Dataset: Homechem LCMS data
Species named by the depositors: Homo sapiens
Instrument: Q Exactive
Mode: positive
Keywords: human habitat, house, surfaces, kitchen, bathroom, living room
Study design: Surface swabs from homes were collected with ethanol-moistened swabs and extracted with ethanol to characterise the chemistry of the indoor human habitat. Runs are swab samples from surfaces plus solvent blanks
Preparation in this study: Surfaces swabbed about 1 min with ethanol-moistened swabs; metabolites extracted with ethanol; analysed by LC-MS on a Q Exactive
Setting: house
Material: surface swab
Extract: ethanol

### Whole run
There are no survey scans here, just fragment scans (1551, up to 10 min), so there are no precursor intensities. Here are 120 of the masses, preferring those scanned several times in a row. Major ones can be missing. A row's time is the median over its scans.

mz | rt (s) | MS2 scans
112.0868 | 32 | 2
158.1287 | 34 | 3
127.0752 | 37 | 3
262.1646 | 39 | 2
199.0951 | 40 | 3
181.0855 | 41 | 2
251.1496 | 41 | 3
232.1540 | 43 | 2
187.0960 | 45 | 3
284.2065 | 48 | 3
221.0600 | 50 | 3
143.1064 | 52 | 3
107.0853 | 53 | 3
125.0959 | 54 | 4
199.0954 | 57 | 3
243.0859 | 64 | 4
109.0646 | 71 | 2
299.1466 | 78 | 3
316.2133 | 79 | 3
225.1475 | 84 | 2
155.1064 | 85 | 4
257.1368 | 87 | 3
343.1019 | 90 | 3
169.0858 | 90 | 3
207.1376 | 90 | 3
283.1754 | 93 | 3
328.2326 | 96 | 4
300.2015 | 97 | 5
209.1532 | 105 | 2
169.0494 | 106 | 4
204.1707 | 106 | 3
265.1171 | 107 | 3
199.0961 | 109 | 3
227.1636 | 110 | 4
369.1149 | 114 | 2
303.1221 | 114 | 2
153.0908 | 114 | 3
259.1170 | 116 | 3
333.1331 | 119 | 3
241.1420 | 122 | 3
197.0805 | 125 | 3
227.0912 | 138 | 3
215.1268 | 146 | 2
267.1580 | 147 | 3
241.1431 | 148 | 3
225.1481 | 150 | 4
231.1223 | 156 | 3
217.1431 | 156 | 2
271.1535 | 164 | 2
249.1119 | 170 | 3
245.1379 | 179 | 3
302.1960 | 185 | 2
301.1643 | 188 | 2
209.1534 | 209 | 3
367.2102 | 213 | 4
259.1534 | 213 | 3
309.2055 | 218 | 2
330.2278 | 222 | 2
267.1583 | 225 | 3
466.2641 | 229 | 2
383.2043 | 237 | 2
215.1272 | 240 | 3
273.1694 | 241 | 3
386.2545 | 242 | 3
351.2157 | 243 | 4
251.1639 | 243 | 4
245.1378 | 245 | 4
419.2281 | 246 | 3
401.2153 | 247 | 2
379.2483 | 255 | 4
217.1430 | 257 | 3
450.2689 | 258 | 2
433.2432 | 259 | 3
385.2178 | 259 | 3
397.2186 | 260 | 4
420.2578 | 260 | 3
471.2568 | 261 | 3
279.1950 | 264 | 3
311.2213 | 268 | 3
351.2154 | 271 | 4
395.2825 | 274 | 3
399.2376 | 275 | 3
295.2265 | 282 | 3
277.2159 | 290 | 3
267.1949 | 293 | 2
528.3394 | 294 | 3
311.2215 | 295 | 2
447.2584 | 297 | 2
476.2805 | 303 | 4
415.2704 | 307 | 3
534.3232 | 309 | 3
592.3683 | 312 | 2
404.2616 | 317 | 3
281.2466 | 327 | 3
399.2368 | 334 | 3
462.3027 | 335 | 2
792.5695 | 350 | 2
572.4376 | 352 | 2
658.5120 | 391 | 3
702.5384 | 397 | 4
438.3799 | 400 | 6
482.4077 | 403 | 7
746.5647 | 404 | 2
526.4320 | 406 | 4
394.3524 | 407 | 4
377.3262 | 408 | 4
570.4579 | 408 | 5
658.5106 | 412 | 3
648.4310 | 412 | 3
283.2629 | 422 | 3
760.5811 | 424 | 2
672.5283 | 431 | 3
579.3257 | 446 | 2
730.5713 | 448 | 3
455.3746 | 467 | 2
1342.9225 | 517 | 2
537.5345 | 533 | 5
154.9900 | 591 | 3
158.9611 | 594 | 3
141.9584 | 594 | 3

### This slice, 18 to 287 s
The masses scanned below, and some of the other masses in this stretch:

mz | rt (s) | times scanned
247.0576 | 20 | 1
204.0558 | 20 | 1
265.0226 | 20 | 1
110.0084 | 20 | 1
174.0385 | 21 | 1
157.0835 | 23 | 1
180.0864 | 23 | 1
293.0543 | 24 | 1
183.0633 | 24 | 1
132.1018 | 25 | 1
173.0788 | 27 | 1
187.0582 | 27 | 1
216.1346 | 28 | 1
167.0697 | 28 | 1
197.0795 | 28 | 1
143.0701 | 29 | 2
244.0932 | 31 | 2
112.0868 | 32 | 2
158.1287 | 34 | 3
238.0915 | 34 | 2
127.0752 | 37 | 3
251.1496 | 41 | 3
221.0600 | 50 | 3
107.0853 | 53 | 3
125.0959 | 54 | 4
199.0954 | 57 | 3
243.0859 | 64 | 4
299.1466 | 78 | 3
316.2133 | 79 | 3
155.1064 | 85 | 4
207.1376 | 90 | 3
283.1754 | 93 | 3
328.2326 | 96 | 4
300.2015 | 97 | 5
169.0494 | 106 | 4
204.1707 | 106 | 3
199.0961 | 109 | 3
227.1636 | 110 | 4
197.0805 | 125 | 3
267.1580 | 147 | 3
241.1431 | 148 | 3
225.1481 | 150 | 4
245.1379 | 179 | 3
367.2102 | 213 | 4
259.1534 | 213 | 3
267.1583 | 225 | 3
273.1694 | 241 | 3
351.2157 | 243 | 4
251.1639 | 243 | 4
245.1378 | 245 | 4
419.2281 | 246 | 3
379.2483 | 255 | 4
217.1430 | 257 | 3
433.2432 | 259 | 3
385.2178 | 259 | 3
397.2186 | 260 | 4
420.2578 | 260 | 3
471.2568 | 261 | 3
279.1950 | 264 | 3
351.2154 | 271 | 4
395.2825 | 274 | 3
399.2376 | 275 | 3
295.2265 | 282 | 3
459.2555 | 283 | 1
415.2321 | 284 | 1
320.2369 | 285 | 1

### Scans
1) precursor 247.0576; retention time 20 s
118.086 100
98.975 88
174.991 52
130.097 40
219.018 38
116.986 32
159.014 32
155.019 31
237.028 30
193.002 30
By mass alone: 130.097 C5H12N3O+, 118.086 C5H12NO2+. No confident formula. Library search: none.

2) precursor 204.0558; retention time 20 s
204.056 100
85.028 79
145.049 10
No confident formula. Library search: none.

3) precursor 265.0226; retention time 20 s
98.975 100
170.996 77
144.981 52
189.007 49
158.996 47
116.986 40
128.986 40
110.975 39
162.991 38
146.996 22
Probably not a sample metabolite as such: calcium adduct ion, CaC7H13O8+.

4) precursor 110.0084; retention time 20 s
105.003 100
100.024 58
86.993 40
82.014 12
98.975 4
Probably not a sample metabolite as such: magnesium adduct ion, MgC3H4NO2+.

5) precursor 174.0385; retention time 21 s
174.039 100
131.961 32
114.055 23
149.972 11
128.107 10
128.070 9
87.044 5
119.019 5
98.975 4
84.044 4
Ion formula C5H5N5NaO+; adduct and structure open. This ion alone may not settle the call.

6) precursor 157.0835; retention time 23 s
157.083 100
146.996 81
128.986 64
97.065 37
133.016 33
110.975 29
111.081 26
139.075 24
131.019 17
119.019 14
No confident formula. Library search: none.

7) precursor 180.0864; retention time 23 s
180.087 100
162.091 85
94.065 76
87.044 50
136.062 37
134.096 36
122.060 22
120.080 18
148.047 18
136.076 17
Ion formula C6H14NO5+; adduct and structure open. This scan alone may not settle the call.

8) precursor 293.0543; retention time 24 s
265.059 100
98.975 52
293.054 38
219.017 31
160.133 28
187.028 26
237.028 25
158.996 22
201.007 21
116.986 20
Probably not a sample metabolite as such: calcium adduct ion, CaC9H17O8+.

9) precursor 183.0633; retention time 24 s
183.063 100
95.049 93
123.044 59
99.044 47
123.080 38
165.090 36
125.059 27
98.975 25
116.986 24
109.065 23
By mass alone: 125.059 C7H9O2+, 123.080 C8H11O+, 123.044 C7H7O2+, 109.065 C7H9O+, 99.044 C5H7O2+, 95.049 C6H7O+. No confident formula. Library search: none.

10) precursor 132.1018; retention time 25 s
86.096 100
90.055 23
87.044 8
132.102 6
Tentatively Leucine, CC(C)CC(N)C(=O)O or a related isomer (C6H13NO2, [M+H]+). Class: Carboxylic acids and derivatives.
Annotated peaks:
- 132.102 C6H14NO2+ (precursor)
- 90.055 C3H8NO2+ (loss of C3H6)
- 87.044 C4H7O2+ (loss of C2H7N)
- 86.096 C5H12N+ (loss of CH2O2)

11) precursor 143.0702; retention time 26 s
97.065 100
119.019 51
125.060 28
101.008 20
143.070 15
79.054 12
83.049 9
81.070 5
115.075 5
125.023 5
Likely formula C7H10O3 ([M+H]+, ion C7H11O3+).
Annotated peaks:
- 143.070 C7H11O3+ (precursor)
- 125.060 C7H9O2+ (loss of H2O)
- 115.075 C6H11O2+ (loss of CO)
- 97.065 C6H9O+ (loss of CH2O2)
- 83.049 C5H7O+ (loss of C2H4O2)
- 81.070 C6H9+ (loss of CH2O3)
- 79.054 C6H7+ (loss of CH2O2 + H2O)

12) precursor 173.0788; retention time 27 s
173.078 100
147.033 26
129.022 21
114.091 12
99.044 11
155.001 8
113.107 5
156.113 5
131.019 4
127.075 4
By mass alone: 127.075 C7H11O2+, 99.044 C5H7O2+. No confident formula. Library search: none.

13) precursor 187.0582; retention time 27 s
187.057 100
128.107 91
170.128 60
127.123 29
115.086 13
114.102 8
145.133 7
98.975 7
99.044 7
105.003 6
By mass alone: 99.044 C5H7O2+. No confident formula. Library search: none.

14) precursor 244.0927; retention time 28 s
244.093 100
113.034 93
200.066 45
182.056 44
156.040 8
Ion formula probably C9H14N3O5+. This scan alone may not settle the call.
Annotated peaks:
- 244.093 C9H14N3O5+ (precursor)
- 200.066 C7H10N3O4+ (loss of C2H4O)
- 182.056 C7H8N3O3+ (loss of C2H6O2)
- 156.040 C5H6N3O3+ (loss of C4H8O2)
- 113.034 C4H5N2O2+

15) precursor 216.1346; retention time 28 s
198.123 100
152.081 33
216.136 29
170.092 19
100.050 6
Ion formula probably C9H18N3O3+. This scan alone may not settle the call.
Annotated peaks:
- 216.136 C9H18N3O3+ (precursor)
- 198.123 C9H16N3O2+ (loss of H2O)
- 170.092 C7H12N3O2+ (loss of C2H6O)
- 152.081 C7H10N3O+
- 100.050 C3H6N3O+

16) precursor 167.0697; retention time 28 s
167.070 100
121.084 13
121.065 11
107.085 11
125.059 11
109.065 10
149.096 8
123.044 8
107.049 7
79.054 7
Neutral losses: C2H2O to 125.059, CH2O2 to 121.065, C2H4O2 to 107.049. By mass alone: 125.059 C7H9O2+, 123.044 C7H7O2+, 121.065 C8H9O+, 109.065 C7H9O+, 107.085 C8H11+, 107.049 C7H7O+, 79.054 C6H7+. No confident formula. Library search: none.

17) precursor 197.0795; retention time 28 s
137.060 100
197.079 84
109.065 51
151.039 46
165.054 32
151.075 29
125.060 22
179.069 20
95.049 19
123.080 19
Neutral losses: H2O to 179.069, CH4O to 165.054, C2H6O to 151.039, C2H4O2 to 137.060. By mass alone: 125.060 C7H9O2+, 123.080 C8H11O+, 109.065 C7H9O+, 95.049 C6H7O+. No confident formula. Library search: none.

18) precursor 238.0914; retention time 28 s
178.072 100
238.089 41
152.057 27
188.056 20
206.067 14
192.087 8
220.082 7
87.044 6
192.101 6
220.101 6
Ion formula probably C9H12N5O3+.
Annotated peaks:
- 220.082 C9H10N5O2+ (loss of H2O)
- 206.067 C8H8N5O2+ (loss of CH4O)
- 192.087 C8H10N5O+ (loss of CH2O2)
- 188.056 C8H6N5O+
- 178.072 C7H8N5O+ (loss of C2H4O2)
- 152.057 C5H6N5O+ (loss of C4H6O2)
- 87.044 C4H7O2+

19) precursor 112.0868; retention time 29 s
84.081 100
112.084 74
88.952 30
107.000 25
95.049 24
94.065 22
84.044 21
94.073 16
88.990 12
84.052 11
Likely formula C5H9N3 ([M+H]+, ion C5H10N3+).

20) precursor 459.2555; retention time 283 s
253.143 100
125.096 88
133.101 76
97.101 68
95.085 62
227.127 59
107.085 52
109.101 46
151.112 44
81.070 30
Formula candidates: C27H39O4S+ 0.65. Under C27H39O4S+: fragment formulas: 253.143 C14H21O4+, 227.127 C12H19O4+, 151.112 C10H15O+, 133.101 C10H13+, 109.101 C8H13+, 107.085 C8H11+, 97.101 C7H13+, 95.085 C7H11+, 81.070 C6H9+. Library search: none.

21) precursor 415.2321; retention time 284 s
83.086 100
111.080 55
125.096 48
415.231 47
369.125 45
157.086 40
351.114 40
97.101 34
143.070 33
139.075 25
Ion formula probably C21H35O8+. May be an in-source fragment.
Annotated peaks:
- 415.231 C21H35O8+ (precursor)
- 157.086 C8H13O3+
- 143.070 C7H11O3+
- 139.075 C8H11O2+
- 111.080 C7H11O+
- 97.101 C7H13+
- 83.086 C6H11+

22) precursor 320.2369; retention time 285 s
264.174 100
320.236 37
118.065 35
Likely formula C23H29N ([M+H]+, ion C23H30N+). Class: Indoles and derivatives.
Structure candidates for C23H29N [M+H]+, most likely first:
- CC(C)(C)c1ccc(CCCCCc2c[nH]c3ccccc23)cc1 (in silico): 14%
- not listed: 86%
Annotated peaks:
- 320.236 C23H30N+ (precursor)
- 264.174 C19H22N+ (loss of C4H8)
- 118.065 C8H8N+

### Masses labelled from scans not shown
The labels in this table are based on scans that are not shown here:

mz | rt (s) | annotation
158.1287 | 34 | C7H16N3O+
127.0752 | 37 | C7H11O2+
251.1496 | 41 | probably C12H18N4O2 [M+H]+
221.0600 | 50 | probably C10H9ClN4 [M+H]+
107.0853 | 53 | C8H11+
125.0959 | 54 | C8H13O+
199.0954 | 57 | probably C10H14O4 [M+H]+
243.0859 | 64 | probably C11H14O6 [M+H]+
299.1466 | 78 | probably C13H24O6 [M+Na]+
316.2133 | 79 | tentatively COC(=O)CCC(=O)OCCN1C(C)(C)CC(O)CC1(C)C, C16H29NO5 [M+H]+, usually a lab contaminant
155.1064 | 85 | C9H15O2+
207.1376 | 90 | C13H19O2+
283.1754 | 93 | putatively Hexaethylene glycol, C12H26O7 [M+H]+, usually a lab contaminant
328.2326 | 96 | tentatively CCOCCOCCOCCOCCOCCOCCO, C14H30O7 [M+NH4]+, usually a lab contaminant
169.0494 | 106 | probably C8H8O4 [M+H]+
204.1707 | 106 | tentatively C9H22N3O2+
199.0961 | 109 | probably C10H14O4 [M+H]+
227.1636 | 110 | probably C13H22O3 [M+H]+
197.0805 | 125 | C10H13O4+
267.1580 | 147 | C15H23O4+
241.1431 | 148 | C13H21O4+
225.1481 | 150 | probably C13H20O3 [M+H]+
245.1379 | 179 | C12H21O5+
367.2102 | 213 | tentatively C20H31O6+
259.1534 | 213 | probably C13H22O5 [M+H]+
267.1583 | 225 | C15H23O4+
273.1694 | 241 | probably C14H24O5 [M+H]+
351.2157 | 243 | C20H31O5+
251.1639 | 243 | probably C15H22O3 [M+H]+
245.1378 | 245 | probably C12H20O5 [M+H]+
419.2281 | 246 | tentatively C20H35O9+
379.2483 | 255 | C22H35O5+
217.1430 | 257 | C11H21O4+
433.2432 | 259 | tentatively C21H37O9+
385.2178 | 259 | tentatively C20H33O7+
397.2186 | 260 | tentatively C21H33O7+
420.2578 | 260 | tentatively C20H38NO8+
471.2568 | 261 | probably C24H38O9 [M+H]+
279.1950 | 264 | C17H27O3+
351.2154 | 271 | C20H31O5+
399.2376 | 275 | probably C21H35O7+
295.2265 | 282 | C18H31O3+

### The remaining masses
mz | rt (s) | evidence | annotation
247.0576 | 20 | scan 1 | unlabelled
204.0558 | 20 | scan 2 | unlabelled
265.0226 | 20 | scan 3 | probably a calcium adduct ion
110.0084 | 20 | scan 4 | probably a magnesium adduct ion
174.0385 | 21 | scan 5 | probably C5H5N5NaO+
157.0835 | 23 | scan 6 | unlabelled
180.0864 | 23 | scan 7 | probably C6H14NO5+
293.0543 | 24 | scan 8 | probably a calcium adduct ion
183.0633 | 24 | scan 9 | unlabelled
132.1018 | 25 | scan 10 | tentatively Leucine or an isomer, C6H13NO2 [M+H]+
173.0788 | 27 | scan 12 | unlabelled
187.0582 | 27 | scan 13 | unlabelled
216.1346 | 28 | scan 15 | tentatively C9H18N3O3+
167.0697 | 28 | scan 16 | unlabelled
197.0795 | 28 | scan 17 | unlabelled
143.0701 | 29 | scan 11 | probably C7H10O3 [M+H]+
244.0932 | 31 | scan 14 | tentatively C9H14N3O5+
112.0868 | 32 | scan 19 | probably C5H9N3 [M+H]+
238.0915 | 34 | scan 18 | tentatively C9H12N5O3+
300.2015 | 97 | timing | probably [M+NH4]+ of the molecule that gives 283.1754 (putatively Hexaethylene glycol), usually a lab contaminant
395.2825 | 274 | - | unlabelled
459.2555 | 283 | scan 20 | unlabelled
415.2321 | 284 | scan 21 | tentatively C21H35O8+
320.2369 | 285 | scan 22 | probably C23H29N [M+H]+

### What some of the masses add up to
- At 93 s, 2 masses probably come from one molecule, putatively Hexaethylene glycol (C12H26O7), usually a lab contaminant: 283.1754 [M+H]+ and 300.2015 [M+NH4]+.